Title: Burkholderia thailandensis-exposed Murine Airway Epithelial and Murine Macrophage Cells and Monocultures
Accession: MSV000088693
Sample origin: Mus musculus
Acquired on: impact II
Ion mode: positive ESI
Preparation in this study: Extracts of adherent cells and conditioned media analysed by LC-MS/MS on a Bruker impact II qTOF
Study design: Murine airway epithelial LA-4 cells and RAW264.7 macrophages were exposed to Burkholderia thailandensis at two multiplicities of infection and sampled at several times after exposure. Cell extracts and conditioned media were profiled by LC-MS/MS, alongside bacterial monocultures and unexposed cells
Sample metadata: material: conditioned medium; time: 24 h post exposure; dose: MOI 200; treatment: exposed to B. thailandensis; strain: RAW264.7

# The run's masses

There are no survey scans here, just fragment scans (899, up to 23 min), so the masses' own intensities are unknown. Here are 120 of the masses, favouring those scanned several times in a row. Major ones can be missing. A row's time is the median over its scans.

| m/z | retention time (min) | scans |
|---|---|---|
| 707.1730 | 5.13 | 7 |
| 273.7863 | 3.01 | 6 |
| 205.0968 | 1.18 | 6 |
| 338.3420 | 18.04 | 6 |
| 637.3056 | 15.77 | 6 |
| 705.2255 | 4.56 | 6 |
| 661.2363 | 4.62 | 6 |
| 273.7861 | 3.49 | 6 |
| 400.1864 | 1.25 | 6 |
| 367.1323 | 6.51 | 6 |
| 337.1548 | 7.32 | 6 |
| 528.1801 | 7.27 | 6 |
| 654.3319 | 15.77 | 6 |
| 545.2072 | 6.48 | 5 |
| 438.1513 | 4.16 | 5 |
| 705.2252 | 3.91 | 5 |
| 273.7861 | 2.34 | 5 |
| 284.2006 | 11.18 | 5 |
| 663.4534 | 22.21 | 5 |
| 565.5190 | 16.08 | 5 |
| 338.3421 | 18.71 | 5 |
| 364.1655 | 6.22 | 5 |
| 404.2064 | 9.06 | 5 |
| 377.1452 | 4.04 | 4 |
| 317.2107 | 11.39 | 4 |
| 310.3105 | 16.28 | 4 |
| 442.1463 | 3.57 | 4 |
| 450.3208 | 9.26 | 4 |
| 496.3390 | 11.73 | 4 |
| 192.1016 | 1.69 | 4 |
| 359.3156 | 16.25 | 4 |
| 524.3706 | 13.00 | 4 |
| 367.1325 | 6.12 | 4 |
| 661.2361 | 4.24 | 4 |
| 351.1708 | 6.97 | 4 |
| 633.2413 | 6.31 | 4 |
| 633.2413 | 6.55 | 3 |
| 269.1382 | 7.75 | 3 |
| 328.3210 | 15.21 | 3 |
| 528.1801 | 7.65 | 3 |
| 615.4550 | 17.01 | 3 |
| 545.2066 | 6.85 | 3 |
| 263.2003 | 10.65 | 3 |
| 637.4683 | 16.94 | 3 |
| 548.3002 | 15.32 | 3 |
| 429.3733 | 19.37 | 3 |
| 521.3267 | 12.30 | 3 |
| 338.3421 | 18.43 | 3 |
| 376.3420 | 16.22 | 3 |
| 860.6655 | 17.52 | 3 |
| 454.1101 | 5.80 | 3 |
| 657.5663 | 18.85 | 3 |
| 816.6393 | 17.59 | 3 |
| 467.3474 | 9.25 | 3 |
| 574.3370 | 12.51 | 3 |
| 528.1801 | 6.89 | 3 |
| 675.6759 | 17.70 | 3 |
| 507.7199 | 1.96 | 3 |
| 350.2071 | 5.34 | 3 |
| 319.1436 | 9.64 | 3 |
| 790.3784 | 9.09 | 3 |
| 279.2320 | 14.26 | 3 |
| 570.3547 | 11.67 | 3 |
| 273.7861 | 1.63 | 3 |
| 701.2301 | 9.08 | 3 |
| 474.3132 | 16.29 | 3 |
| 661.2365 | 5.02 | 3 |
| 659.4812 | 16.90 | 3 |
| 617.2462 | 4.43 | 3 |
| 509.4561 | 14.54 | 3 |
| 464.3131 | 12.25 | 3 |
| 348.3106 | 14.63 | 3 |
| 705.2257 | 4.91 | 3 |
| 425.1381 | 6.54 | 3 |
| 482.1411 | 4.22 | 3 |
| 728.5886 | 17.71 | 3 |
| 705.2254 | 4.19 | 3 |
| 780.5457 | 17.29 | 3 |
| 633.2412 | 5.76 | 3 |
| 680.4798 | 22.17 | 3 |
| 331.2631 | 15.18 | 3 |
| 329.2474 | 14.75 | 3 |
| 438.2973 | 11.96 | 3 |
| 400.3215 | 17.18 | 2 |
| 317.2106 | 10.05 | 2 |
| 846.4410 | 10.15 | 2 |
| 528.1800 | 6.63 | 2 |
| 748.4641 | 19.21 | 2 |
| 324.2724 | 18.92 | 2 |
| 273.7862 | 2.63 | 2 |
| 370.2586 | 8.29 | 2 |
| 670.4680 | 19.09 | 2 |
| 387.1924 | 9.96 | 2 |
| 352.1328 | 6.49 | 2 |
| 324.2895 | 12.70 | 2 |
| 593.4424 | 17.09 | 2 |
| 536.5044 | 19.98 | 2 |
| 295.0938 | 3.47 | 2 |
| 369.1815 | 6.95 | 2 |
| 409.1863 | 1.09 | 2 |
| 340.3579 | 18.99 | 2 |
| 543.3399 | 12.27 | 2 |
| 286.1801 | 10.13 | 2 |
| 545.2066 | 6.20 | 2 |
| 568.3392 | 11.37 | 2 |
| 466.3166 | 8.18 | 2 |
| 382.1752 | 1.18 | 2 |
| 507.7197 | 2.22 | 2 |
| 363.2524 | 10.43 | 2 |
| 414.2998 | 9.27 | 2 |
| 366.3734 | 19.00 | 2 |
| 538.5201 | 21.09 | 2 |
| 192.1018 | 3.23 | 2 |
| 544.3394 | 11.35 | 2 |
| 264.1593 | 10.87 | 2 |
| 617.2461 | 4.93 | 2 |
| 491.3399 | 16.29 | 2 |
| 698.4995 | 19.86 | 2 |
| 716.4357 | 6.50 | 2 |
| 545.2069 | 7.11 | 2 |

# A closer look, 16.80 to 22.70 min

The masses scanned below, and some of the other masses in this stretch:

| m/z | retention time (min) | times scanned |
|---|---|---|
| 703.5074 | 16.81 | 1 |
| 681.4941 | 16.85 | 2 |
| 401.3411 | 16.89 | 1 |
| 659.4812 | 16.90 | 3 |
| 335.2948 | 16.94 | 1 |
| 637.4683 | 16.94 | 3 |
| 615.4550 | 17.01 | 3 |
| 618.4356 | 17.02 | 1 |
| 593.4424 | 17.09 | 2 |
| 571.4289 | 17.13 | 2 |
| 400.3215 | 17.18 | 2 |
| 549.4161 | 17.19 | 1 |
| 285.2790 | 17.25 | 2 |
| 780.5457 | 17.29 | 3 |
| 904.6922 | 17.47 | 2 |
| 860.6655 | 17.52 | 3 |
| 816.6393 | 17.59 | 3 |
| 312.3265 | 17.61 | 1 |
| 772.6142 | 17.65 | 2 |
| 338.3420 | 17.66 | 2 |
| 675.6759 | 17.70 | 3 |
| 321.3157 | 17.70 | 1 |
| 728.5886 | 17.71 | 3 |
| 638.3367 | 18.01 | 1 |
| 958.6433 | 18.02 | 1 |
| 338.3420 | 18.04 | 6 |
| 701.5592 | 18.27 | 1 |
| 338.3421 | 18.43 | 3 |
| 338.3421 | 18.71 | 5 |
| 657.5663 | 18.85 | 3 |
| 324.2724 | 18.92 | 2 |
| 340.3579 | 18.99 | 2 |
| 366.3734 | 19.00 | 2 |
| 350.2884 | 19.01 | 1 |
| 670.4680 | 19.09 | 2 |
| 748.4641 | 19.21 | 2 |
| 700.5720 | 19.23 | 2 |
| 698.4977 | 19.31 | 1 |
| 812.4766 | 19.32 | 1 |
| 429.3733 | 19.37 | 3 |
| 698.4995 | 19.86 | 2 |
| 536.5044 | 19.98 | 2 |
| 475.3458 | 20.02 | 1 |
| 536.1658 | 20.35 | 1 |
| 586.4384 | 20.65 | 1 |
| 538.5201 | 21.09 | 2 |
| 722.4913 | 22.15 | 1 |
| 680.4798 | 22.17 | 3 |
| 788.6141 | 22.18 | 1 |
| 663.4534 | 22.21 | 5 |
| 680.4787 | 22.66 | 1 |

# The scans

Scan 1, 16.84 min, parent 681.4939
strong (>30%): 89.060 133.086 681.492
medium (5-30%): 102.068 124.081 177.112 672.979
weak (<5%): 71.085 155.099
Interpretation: Low-mass fragments fit 133.086 C6H13O3+, 89.060 C4H9O2+, 71.085 C5H11+. Possible markers: 133.086 (polyethylene glycol unit), 89.060 (polyethylene glycol unit). Formula: undetermined. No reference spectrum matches.

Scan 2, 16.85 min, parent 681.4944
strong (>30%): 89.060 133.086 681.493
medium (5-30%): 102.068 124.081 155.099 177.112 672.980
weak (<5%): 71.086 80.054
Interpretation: Low-mass fragments fit 133.086 C6H13O3+, 89.060 C4H9O2+, 71.086 C5H11+. Possible markers: 133.086 (polyethylene glycol unit), 89.060 (polyethylene glycol unit). Formula: undetermined. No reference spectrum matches.

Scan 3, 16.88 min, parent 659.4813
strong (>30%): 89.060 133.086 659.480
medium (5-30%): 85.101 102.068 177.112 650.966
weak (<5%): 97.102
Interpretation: Low-mass fragments fit 133.086 C6H13O3+, 89.060 C4H9O2+, 85.101 C6H13+. Possible markers: 133.086 (polyethylene glycol unit), 89.060 (polyethylene glycol unit). Formula: undetermined. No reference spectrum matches.

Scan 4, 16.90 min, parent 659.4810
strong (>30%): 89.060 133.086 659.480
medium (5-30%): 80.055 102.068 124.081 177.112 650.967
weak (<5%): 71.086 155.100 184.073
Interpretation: Low-mass fragments fit 133.086 C6H13O3+, 89.060 C4H9O2+, 71.086 C5H11+. Possible markers: 133.086 (polyethylene glycol unit), 89.060 (polyethylene glycol unit). Formula: undetermined. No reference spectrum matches.

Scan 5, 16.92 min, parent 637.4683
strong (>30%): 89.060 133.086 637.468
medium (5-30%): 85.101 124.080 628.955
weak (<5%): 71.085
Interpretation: Low-mass fragments fit 133.086 C6H13O3+, 89.060 C4H9O2+, 85.101 C6H13+, 71.085 C5H11+. Possible markers: 133.086 (polyethylene glycol unit), 89.060 (polyethylene glycol unit). Formula: undetermined. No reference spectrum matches.

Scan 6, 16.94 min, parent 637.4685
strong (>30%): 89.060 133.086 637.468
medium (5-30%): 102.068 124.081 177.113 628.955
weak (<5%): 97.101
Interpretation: Low-mass fragments fit 133.086 C6H13O3+, 89.060 C4H9O2+. Possible markers: 133.086 (polyethylene glycol unit), 89.060 (polyethylene glycol unit). Formula: undetermined. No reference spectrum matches.

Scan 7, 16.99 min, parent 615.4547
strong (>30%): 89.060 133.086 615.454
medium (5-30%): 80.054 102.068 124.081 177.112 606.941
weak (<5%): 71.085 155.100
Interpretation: Low-mass fragments fit 133.086 C6H13O3+, 89.060 C4H9O2+, 71.085 C5H11+. Possible markers: 133.086 (polyethylene glycol unit), 89.060 (polyethylene glycol unit). Formula: undetermined. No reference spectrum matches.

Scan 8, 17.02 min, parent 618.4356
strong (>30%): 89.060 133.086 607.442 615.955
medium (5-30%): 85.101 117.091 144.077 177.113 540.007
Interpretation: Low-mass fragments fit 133.086 C6H13O3+, 117.091 C6H13O2+, 89.060 C4H9O2+, 85.101 C6H13+. Possible markers: 133.086 (polyethylene glycol unit), 89.060 (polyethylene glycol unit). Formula: undetermined. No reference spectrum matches.

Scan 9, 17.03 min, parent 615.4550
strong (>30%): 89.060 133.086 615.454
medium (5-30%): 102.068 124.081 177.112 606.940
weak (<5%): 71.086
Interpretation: Low-mass fragments fit 133.086 C6H13O3+, 89.060 C4H9O2+, 71.086 C5H11+. Possible markers: 133.086 (polyethylene glycol unit), 89.060 (polyethylene glycol unit). Formula: undetermined. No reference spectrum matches.

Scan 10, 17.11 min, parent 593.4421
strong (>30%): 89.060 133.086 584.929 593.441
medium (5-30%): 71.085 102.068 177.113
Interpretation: Low-mass fragments fit 133.086 C6H13O3+, 89.060 C4H9O2+, 71.085 C5H11+. Possible markers: 133.086 (polyethylene glycol unit), 89.060 (polyethylene glycol unit). Formula: undetermined. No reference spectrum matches.

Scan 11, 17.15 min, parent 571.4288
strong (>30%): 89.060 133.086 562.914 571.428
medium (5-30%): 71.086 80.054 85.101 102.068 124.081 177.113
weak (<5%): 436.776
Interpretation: Low-mass fragments fit 133.086 C6H13O3+, 89.060 C4H9O2+, 85.101 C6H13+, 71.086 C5H11+. Possible markers: 133.086 (polyethylene glycol unit), 89.060 (polyethylene glycol unit). Formula: undetermined. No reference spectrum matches.

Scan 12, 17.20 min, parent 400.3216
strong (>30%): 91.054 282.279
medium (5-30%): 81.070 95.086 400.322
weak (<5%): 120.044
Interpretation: Ranked ion formulas (unconfirmed): C26H42NO2+, score 0.74. If right, neutral C26H41NO2, [M+H]+. If C26H42NO2+: assigned ions: 282.279 C18H36NO+, 95.086 C7H11+, 91.054 C7H7+, 81.070 C6H9+. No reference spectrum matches.

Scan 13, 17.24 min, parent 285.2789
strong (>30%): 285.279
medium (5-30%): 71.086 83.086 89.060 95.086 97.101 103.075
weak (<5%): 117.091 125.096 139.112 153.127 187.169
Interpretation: Tentatively stearic acid, CCCCCCCCCCCCCCCCCC(=O)O or a related isomer (C18H36O2, [M+H]+). Class: Fatty Acyls.
Fragment ions:
- 285.279 precursor
- 187.169 C11H23O2+ (C7H14 lost)
- 153.127 C10H17O+
- 139.112 C9H15O+
- 125.096 C8H13O+
- 117.091 C6H13O2+
- 103.075 C5H11O2+
- 97.101 C7H13+
- 95.086 C7H11+
- 83.086 C6H11+
- 71.086 C5H11+

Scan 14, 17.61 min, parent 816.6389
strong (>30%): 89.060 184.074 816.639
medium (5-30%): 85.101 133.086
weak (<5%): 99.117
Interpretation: Low-mass fragments fit 133.086 C6H13O3+, 89.060 C4H9O2+, 85.101 C6H13+. Possible markers: 133.086 (polyethylene glycol unit), 89.060 (polyethylene glycol unit). Formula: undetermined. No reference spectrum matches.

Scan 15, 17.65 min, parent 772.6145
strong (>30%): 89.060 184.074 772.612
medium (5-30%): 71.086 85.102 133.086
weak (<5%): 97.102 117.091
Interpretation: Low-mass fragments fit 133.086 C6H13O3+, 117.091 C6H13O2+, 97.102 C7H13+, 89.060 C4H9O2+, 85.102 C6H13+, 71.086 C5H11+. Possible markers: 133.086 (polyethylene glycol unit), 89.060 (polyethylene glycol unit). Formula: undetermined. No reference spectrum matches.

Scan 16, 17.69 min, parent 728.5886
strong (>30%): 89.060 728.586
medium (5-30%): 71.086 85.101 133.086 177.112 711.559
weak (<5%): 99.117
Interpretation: Tentatively CCCCCCCCCCCCCCCCCCOCCOCCOCCOCCOCCOCCOCCOCCOCCOCCO or a related isomer (C38H78O11, [M+NH4]+).
Fragment ions:
- 728.586 precursor
- 711.559 C38H79O11+ (NH3 lost)
- 99.117 C7H15+
- 85.101 C6H13+
- 71.086 C5H11+

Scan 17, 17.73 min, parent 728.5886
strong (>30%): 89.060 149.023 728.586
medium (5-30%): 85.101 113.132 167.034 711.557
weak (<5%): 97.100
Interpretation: C38H82NO11+; most likely C38H78O11 as [M+NH4]+. No structure assigned.
Candidates for C38H78O11 [M+NH4]+, with the chance of each:
- CCCCCCCCCCCCCCCCCCOCCOCCOCCOCCOCCOCCOCCOCCOCCOCCO, p=0.42
- something else, p=0.58
Fragment ions:
- 728.586 precursor
- 167.034 C8H7O4+
- 149.023 C8H5O3+
- 113.132 C8H17+
- 97.100 C7H13+
- 85.101 C6H13+

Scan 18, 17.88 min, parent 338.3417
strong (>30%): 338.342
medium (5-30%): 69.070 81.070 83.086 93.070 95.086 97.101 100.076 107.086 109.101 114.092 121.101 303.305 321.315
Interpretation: C22H44NO+; most likely C22H43NO as [M+H]+. No structure assigned.
Fragment ions:
- 338.342 precursor
- 321.315 C22H41O+ (NH3 lost)
- 303.305 C22H39+ (H2O + NH3 lost)
- 121.101 C9H13+
- 114.092 C6H12NO+
- 109.101 C8H13+
- 107.086 C8H11+
- 100.076 C5H10NO+
- 97.101 C7H13+
- 95.086 C7H11+
- 93.070 C7H9+
- 83.086 C6H11+
- 81.070 C6H9+
- 69.070 C5H9+

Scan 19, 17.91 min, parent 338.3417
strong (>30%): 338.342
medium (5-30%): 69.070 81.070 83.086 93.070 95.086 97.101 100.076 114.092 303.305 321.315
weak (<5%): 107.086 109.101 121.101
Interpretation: C22H44NO+; most likely C22H43NO as [M+H]+. No structure assigned.
Fragment ions:
- 338.342 precursor
- 321.315 C22H41O+ (NH3 lost)
- 303.305 C22H39+ (H2O + NH3 lost)
- 121.101 C9H13+
- 114.092 C6H12NO+
- 109.101 C8H13+
- 107.086 C8H11+
- 100.076 C5H10NO+
- 97.101 C7H13+
- 95.086 C7H11+
- 93.070 C7H9+
- 83.086 C6H11+
- 81.070 C6H9+
- 69.070 C5H9+

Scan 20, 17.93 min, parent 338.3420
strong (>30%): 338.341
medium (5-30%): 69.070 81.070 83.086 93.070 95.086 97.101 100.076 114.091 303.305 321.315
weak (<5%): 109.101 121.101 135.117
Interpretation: C22H44NO+; most likely C22H43NO as [M+H]+. No structure assigned.
Fragment ions:
- 338.341 precursor
- 321.315 C22H41O+ (NH3 lost)
- 303.305 C22H39+ (H2O + NH3 lost)
- 135.117 C10H15+
- 121.101 C9H13+
- 114.091 C6H12NO+
- 109.101 C8H13+
- 100.076 C5H10NO+
- 97.101 C7H13+
- 95.086 C7H11+
- 93.070 C7H9+
- 83.086 C6H11+
- 81.070 C6H9+
- 69.070 C5H9+

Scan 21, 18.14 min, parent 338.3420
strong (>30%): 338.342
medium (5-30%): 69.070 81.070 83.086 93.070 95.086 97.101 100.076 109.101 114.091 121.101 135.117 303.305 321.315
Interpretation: C22H44NO+; most likely C22H43NO as [M+H]+. No structure assigned. Class: Fatty Acyls.
Fragment ions:
- 338.342 precursor
- 321.315 C22H41O+ (NH3 lost)
- 303.305 C22H39+ (H2O + NH3 lost)
- 135.117 C10H15+
- 121.101 C9H13+
- 114.091 C6H12NO+
- 109.101 C8H13+
- 100.076 C5H10NO+
- 97.101 C7H13+
- 95.086 C7H11+
- 93.070 C7H9+
- 83.086 C6H11+
- 81.070 C6H9+
- 69.070 C5H9+

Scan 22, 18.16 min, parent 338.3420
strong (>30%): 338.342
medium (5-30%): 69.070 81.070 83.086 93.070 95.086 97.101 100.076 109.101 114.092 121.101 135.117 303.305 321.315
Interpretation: C22H44NO+; most likely C22H43NO as [M+H]+. No structure assigned.
Fragment ions:
- 338.342 precursor
- 321.315 C22H41O+ (NH3 lost)
- 303.305 C22H39+ (H2O + NH3 lost)
- 135.117 C10H15+
- 121.101 C9H13+
- 114.092 C6H12NO+
- 109.101 C8H13+
- 100.076 C5H10NO+
- 97.101 C7H13+
- 95.086 C7H11+
- 93.070 C7H9+
- 83.086 C6H11+
- 81.070 C6H9+
- 69.070 C5H9+

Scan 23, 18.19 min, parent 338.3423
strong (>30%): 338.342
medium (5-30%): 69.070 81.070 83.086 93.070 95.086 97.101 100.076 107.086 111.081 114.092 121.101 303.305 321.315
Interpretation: C22H44NO+; most likely C22H43NO as [M+H]+. No structure assigned.
Fragment ions:
- 338.342 precursor
- 321.315 C22H41O+ (NH3 lost)
- 303.305 C22H39+ (H2O + NH3 lost)
- 121.101 C9H13+
- 114.092 C6H12NO+
- 111.081 C7H11O+
- 107.086 C8H11+
- 100.076 C5H10NO+
- 97.101 C7H13+
- 95.086 C7H11+
- 93.070 C7H9+
- 83.086 C6H11+
- 81.070 C6H9+
- 69.070 C5H9+

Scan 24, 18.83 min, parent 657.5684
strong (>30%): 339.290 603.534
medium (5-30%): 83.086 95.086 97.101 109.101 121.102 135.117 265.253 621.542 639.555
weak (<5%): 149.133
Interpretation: Best ion formula, uncertain: C39H77O7+.
Fragment ions:
- 639.555 C39H75O6+ (H2O lost)
- 603.534 C39H71O4+ (3 H2O lost)
- 339.290 C21H39O3+
- 265.253 C18H33O+
- 149.133 C11H17+
- 135.117 C10H15+
- 121.102 C9H13+
- 109.101 C8H13+
- 97.101 C7H13+
- 95.086 C7H11+
- 83.086 C6H11+

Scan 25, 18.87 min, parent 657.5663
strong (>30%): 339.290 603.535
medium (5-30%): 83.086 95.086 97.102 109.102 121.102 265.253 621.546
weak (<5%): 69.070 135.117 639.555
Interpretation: Best ion formula, uncertain: C39H77O7+.
Fragment ions:
- 621.546 C39H73O5+ (2 H2O lost)
- 603.535 C39H71O4+ (3 H2O lost)
- 339.290 C21H39O3+
- 265.253 C18H33O+
- 135.117 C10H15+
- 121.102 C9H13+
- 109.102 C8H13+
- 97.102 C7H13+
- 95.086 C7H11+
- 83.086 C6H11+

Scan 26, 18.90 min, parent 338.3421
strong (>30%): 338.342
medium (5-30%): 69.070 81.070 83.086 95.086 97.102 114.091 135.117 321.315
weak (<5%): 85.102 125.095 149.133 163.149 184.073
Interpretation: A weak lead: FA 22:1 amide, C22H43NO, [M+H]+.
Fragment ions:
- 338.342 precursor
- 321.315 C22H41O+ (NH3 lost)
- 163.149 C12H19+
- 149.133 C11H17+
- 135.117 C10H15+
- 125.095 C8H13O+
- 114.091 C6H12NO+
- 97.102 C7H13+
- 95.086 C7H11+
- 85.102 C6H13+
- 83.086 C6H11+
- 81.070 C6H9+
- 69.070 C5H9+

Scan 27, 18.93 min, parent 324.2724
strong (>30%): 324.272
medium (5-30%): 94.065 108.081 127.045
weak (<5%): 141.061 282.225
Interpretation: Mass differences fit C3H6 to 282.225. Ranked ion formulas (unconfirmed): C20H38NS+, score 0.70. If C20H38NS+: peaks explained: 282.225 C17H32NS+, 108.081 C7H10N+, 94.065 C6H8N+. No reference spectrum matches.

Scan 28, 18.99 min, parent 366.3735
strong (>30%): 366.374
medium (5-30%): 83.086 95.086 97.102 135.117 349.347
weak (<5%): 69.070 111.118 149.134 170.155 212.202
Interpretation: A weak lead: FA 24:1 amide, C24H47NO, [M+H]+.
Fragment ions:
- 366.374 precursor
- 349.347 C24H45O+ (NH3 lost)
- 212.202 C13H26NO+
- 170.155 C10H20NO+
- 135.117 C10H15+
- 111.118 C8H15+
- 97.102 C7H13+
- 95.086 C7H11+
- 83.086 C6H11+
- 69.070 C5H9+

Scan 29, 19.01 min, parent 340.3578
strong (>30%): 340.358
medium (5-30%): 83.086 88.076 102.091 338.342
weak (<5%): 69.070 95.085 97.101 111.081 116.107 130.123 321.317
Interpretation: Ion formula C22H46NO+; adduct and structure open.
Fragment ions:
- 340.358 precursor
- 130.123 C7H16NO+
- 116.107 C6H14NO+
- 111.081 C7H11O+
- 102.091 C5H12NO+
- 97.101 C7H13+
- 95.085 C7H11+
- 88.076 C4H10NO+
- 83.086 C6H11+
- 69.070 C5H9+

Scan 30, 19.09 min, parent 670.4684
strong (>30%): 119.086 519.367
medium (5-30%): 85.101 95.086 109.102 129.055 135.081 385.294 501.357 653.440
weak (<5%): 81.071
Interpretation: Best ion formula, uncertain: C40H64NO7+.
Candidates for C40H60O7 [M+NH4]+, with the chance of each:
- CCCCCCCCCCCCCCCC(=O)OCC(O)C1OC(c2ccc(C)c(C)c2)OC2COC(c3ccc(C)c(C)c3)OC21 (in silico), p=0.11
- CCCCCCCCCCCCCCCC(=O)OC(CO)C1OC(c2ccc(C)c(C)c2)OC2COC(c3ccc(C)c(C)c3)OC21 (in silico), p=0.03
- something else, p=0.86
Fragment ions:
- 653.440 C40H61O7+ (NH3 lost)
- 519.367 C31H51O6+
- 501.357 C31H49O5+
- 385.294 C22H41O5+
- 135.081 C9H11O+
- 129.055 C6H9O3+
- 119.086 C9H11+
- 109.102 C8H13+
- 95.086 C7H11+
- 85.101 C6H13+

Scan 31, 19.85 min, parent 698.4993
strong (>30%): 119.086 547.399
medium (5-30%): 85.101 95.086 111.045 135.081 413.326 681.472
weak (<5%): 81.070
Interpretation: Best ion formula, uncertain: C42H68NO7+.
Candidates for C42H64O7 [M+NH4]+, with the chance of each:
- CCCCCCCCCCCCCCCCCC(=O)OCC(O)C1OC(c2ccc(C)c(C)c2)OC2COC(c3ccc(C)c(C)c3)OC21, p=0.33
- something else, p=0.67
Fragment ions:
- 681.472 C42H65O7+ (NH3 lost)
- 547.399 C33H55O6+
- 413.326 C24H45O5+
- 135.081 C9H11O+
- 119.086 C9H11+
- 111.045 C6H7O2+
- 95.086 C7H11+
- 85.101 C6H13+
- 81.070 C6H9+

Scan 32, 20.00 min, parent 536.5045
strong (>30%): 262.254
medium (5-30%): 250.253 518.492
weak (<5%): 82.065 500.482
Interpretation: C34H66NO3+; most likely C34H65NO3 as [M+H]+. No structure assigned.
Fragment ions:
- 518.492 C34H64NO2+ (H2O lost)
- 262.254 C18H32N+
- 250.253 C17H32N+
- 82.065 C5H8N+

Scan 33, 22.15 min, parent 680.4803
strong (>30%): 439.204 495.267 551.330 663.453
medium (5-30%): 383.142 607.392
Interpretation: Likely Tris(2,4-di-tert-butylphenyl)phosphate, CC(C)(C)c1ccc(OP(=O)(Oc2ccc(C(C)(C)C)cc2C(C)(C)C)Oc2ccc(C(C)(C)C)cc2C(C)(C)C)c(C(C)(C)C)c1 (C42H63O4P, [M+NH4]+).
Candidates for C42H63O4P [M+NH4]+, with the chance of each:
- Tris(2,4-di-tert-butylphenyl)phosphate, CC(C)(C)c1ccc(OP(=O)(Oc2ccc(C(C)(C)C)cc2C(C)(C)C)Oc2ccc(C(C)(C)C)cc2C(C)(C)C)c(C(C)(C)C)c1, p=0.83
- something else, p=0.17
Fragment ions:
- 663.453 C42H64O4P+ (NH3 lost)
- 607.392 C38H56O4P+ (C4H11N lost)
- 551.330 C34H48O4P+
- 495.267 C30H40O4P+
- 439.204 C26H32O4P+
- 383.142 C22H24O4P+

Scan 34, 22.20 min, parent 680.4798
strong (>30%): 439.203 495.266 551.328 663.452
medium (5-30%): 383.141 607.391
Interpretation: Likely Tris(2,4-di-tert-butylphenyl)phosphate, CC(C)(C)c1ccc(OP(=O)(Oc2ccc(C(C)(C)C)cc2C(C)(C)C)Oc2ccc(C(C)(C)C)cc2C(C)(C)C)c(C(C)(C)C)c1 (C42H63O4P, [M+NH4]+).
Candidates for C42H63O4P [M+NH4]+, with the chance of each:
- Tris(2,4-di-tert-butylphenyl)phosphate, CC(C)(C)c1ccc(OP(=O)(Oc2ccc(C(C)(C)C)cc2C(C)(C)C)Oc2ccc(C(C)(C)C)cc2C(C)(C)C)c(C(C)(C)C)c1, p=0.74
- something else, p=0.26
Fragment ions:
- 663.452 C42H64O4P+ (NH3 lost)
- 607.391 C38H56O4P+ (C4H11N lost)
- 551.328 C34H48O4P+
- 495.266 C30H40O4P+
- 439.203 C26H32O4P+
- 383.141 C22H24O4P+

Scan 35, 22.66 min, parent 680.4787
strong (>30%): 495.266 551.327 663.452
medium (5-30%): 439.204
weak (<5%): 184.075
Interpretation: Likely Tris(2,4-di-tert-butylphenyl)phosphate, CC(C)(C)c1ccc(OP(=O)(Oc2ccc(C(C)(C)C)cc2C(C)(C)C)Oc2ccc(C(C)(C)C)cc2C(C)(C)C)c(C(C)(C)C)c1 (C42H63O4P, [M+NH4]+). Class: Organic phosphoric acids and derivatives.
Candidates for C42H63O4P [M+NH4]+, with the chance of each:
- Tris(2,4-di-tert-butylphenyl)phosphate, CC(C)(C)c1ccc(OP(=O)(Oc2ccc(C(C)(C)C)cc2C(C)(C)C)Oc2ccc(C(C)(C)C)cc2C(C)(C)C)c(C(C)(C)C)c1, p=0.74
- something else, p=0.26
Fragment ions:
- 663.452 C42H64O4P+ (NH3 lost)
- 551.327 C34H48O4P+
- 495.266 C30H40O4P+
- 439.204 C26H32O4P+

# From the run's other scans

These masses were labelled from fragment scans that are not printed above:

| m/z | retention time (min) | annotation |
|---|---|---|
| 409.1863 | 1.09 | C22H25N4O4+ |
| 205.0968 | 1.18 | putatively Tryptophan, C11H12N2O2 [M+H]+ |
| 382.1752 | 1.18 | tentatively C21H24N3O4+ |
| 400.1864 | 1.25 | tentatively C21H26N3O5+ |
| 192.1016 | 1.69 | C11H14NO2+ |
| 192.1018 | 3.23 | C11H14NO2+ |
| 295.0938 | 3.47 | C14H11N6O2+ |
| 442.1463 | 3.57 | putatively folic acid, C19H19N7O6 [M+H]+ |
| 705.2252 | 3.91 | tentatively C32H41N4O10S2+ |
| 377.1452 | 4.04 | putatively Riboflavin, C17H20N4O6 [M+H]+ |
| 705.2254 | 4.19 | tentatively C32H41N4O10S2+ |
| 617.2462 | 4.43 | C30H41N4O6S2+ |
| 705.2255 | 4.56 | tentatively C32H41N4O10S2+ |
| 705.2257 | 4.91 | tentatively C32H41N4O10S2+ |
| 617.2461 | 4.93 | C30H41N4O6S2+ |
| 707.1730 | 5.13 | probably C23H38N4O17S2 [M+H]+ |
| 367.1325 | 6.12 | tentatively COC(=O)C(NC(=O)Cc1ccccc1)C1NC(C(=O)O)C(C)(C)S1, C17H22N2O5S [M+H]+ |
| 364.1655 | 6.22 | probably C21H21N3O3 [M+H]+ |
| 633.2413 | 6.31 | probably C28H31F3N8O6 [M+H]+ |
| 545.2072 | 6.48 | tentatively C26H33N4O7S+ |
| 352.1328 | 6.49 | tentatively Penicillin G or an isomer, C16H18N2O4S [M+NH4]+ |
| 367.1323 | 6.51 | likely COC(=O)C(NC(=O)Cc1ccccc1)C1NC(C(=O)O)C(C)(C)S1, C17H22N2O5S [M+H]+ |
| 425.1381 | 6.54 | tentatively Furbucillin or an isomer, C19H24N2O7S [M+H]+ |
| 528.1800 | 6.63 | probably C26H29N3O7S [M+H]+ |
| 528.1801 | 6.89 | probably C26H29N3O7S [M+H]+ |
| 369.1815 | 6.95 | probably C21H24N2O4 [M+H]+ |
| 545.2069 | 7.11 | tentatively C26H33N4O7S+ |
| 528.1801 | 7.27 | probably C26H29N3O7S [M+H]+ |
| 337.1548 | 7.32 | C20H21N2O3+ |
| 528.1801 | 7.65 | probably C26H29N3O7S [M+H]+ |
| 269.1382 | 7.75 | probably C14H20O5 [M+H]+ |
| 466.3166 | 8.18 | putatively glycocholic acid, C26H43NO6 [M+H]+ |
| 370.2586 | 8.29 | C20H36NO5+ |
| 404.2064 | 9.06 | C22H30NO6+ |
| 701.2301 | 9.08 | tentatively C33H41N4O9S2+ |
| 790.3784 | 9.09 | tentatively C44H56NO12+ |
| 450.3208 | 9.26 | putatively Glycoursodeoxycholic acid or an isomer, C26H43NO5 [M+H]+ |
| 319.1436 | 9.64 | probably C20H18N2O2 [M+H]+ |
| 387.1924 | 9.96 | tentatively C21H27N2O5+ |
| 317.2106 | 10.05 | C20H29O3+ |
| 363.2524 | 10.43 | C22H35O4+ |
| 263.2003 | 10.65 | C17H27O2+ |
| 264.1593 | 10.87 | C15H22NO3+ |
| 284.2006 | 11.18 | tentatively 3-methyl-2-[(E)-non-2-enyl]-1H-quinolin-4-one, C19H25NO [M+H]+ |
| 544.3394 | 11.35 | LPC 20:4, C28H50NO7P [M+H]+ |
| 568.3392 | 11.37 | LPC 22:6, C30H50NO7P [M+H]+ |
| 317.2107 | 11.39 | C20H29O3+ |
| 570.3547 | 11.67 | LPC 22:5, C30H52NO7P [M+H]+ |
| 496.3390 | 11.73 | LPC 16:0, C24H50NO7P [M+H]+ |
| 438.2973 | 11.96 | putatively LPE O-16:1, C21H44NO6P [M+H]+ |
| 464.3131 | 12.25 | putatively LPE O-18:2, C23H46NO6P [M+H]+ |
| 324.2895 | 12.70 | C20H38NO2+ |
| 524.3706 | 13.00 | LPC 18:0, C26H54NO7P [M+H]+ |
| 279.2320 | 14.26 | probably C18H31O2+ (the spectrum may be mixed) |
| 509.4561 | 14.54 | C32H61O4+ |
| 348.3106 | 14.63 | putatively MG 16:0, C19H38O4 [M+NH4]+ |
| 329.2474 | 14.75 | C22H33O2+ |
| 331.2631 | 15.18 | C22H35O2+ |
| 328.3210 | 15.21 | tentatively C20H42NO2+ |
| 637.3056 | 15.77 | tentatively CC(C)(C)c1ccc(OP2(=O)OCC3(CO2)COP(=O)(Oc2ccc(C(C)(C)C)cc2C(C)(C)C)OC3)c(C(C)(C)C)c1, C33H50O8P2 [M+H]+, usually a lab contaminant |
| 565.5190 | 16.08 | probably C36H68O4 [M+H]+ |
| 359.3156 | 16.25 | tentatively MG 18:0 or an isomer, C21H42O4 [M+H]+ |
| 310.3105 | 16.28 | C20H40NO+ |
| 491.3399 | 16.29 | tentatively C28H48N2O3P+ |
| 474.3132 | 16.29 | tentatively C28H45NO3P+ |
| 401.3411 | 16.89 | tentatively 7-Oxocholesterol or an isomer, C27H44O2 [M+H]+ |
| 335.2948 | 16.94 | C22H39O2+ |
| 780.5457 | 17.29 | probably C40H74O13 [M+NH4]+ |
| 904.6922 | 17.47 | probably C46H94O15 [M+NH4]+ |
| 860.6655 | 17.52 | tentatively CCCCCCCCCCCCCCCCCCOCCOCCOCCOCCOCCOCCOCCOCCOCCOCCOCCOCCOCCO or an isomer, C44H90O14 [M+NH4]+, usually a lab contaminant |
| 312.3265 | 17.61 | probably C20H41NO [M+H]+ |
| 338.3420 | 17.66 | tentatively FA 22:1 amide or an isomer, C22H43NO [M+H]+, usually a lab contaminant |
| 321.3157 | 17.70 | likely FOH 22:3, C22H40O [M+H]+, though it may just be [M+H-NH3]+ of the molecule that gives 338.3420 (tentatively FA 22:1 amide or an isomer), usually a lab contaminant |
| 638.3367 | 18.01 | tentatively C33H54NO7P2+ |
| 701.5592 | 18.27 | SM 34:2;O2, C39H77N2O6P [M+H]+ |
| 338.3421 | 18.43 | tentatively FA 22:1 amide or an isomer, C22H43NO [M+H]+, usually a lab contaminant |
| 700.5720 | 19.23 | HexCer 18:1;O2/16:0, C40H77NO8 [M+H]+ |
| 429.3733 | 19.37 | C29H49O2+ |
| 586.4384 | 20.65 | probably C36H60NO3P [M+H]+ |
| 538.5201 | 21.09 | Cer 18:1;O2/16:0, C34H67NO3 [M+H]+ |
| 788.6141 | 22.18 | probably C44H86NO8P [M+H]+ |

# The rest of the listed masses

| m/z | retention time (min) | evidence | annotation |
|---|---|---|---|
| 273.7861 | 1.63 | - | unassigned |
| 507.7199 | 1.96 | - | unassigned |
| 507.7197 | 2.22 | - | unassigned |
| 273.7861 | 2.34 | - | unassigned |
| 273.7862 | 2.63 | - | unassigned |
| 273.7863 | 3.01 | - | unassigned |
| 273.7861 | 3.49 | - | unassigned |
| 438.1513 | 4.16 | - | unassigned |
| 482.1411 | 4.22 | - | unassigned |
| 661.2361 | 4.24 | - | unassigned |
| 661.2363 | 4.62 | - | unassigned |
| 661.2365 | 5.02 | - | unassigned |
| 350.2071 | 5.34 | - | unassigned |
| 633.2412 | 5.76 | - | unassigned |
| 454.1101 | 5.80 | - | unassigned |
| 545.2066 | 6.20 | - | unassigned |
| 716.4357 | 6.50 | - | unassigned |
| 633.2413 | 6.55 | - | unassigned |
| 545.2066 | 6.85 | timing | probably [M+NH4]+ of the molecule that gives 528.1801 (C26H29N3O7S) |
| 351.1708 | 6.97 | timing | probably [M+H-H2O]+ of the molecule that gives 369.1815 (C21H24N2O4) |
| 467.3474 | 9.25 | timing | probably [M+NH4]+ of the molecule that gives 450.3208 (putatively Glycoursodeoxycholic acid or an isomer) |
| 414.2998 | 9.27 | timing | probably [M+H-2H2O]+ of the molecule that gives 450.3208 (putatively Glycoursodeoxycholic acid or an isomer) |
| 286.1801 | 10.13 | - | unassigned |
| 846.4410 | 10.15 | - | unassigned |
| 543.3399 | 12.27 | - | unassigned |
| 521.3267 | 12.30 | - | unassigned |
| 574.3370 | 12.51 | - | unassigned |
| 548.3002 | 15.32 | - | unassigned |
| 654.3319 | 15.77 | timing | probably [M+NH4]+ of the molecule that gives 637.3056 (C33H50O8P2), usually a lab contaminant |
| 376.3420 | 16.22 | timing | probably [M+NH4]+ of the molecule that gives 359.3156 (tentatively MG 18:0 or an isomer) |
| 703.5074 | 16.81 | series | likely an ethoxylated polymer, in a series with steps of C2H4O |
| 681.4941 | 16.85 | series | likely an ethoxylated polymer, in a series with steps of C2H4O |
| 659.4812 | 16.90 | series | likely an ethoxylated polymer, in a series with steps of C2H4O |
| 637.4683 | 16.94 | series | likely an ethoxylated polymer, in a series with steps of C2H4O |
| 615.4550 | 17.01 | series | likely an ethoxylated polymer, in a series with steps of C2H4O |
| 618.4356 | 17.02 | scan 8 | unassigned |
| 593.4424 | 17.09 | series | likely an ethoxylated polymer, in a series with steps of C2H4O |
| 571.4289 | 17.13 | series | likely an ethoxylated polymer, in a series with steps of C2H4O |
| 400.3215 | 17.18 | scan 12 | unassigned |
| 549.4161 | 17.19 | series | likely an ethoxylated polymer, in a series with steps of C2H4O |
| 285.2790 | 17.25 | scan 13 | tentatively stearic acid or an isomer, C18H36O2 [M+H]+ |
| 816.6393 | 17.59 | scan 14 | unassigned |
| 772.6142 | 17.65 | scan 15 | unassigned |
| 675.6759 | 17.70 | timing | probably [2M+H]+ of the molecule that gives 338.3420 (tentatively FA 22:1 amide or an isomer), usually a lab contaminant |
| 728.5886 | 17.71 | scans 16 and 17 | tentatively CCCCCCCCCCCCCCCCCCOCCOCCOCCOCCOCCOCCOCCOCCOCCOCCO or an isomer, C38H78O11 [M+NH4]+, usually a lab contaminant |
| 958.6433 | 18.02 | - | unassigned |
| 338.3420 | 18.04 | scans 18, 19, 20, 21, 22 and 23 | probably C22H43NO [M+H]+ |
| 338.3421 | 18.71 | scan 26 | tentatively FA 22:1 amide, C22H43NO [M+H]+, usually a lab contaminant |
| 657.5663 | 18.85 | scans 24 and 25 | tentatively C39H77O7+ |
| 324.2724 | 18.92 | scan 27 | unassigned |
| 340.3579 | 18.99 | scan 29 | C22H46NO+ |
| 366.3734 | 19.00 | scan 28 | tentatively FA 24:1 amide, C24H47NO [M+H]+, usually a lab contaminant |
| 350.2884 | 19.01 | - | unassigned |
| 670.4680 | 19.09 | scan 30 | tentatively C40H64NO7+ |
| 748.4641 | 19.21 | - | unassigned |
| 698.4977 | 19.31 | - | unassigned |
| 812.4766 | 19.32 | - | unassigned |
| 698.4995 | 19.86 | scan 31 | tentatively C42H68NO7+ |
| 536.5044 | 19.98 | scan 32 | probably C34H65NO3 [M+H]+ |
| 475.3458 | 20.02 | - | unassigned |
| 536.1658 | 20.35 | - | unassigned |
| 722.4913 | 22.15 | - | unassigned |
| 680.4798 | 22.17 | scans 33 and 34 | likely Tris(2,4-di-tert-butylphenyl)phosphate, C42H63O4P [M+NH4]+, usually a lab contaminant |
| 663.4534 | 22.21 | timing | probably [M+H]+ of the molecule that gives 680.4798 (likely Tris(2,4-di-tert-butylphenyl)phosphate), usually a lab contaminant |
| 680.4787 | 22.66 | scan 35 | likely Tris(2,4-di-tert-butylphenyl)phosphate, C42H63O4P [M+NH4]+, usually a lab contaminant |

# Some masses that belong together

- At 6.89 min, 2 masses probably come from one molecule, C26H29N3O7S: 528.1801 [M+H]+ and 545.2066 [M+NH4]+.
- At 6.95 min, 2 masses probably come from one molecule, C21H24N2O4: 369.1815 [M+H]+ and 351.1708 [M+H-H2O]+.
- At 9.26 min, 3 masses probably come from one molecule, putatively Glycoursodeoxycholic acid or an isomer (C26H43NO5): 450.3208 [M+H]+, 467.3474 [M+NH4]+ and 414.2998 [M+H-2H2O]+.
- At 15.77 min, 2 masses probably come from one molecule, tentatively CC(C)(C)c1ccc(OP2(=O)OCC3(CO2)COP(=O)(Oc2ccc(C(C)(C)C)cc2C(C)(C)C)OC3)c(C(C)(C)C)c1 (C33H50O8P2), usually a lab contaminant: 637.3056 [M+H]+ and 654.3319 [M+NH4]+.
- At 16.25 min, 2 masses probably come from one molecule, tentatively MG 18:0 or an isomer (C21H42O4): 359.3156 [M+H]+ and 376.3420 [M+NH4]+.
- At 17.66 min, 2 masses probably come from one molecule, tentatively FA 22:1 amide or an isomer (C22H43NO), usually a lab contaminant: 338.3420 [M+H]+ and 675.6759 [2M+H]+.
- At 22.17 min, 2 masses probably come from one molecule, likely Tris(2,4-di-tert-butylphenyl)phosphate (C42H63O4P), usually a lab contaminant: 680.4798 [M+NH4]+ and 663.4534 [M+H]+.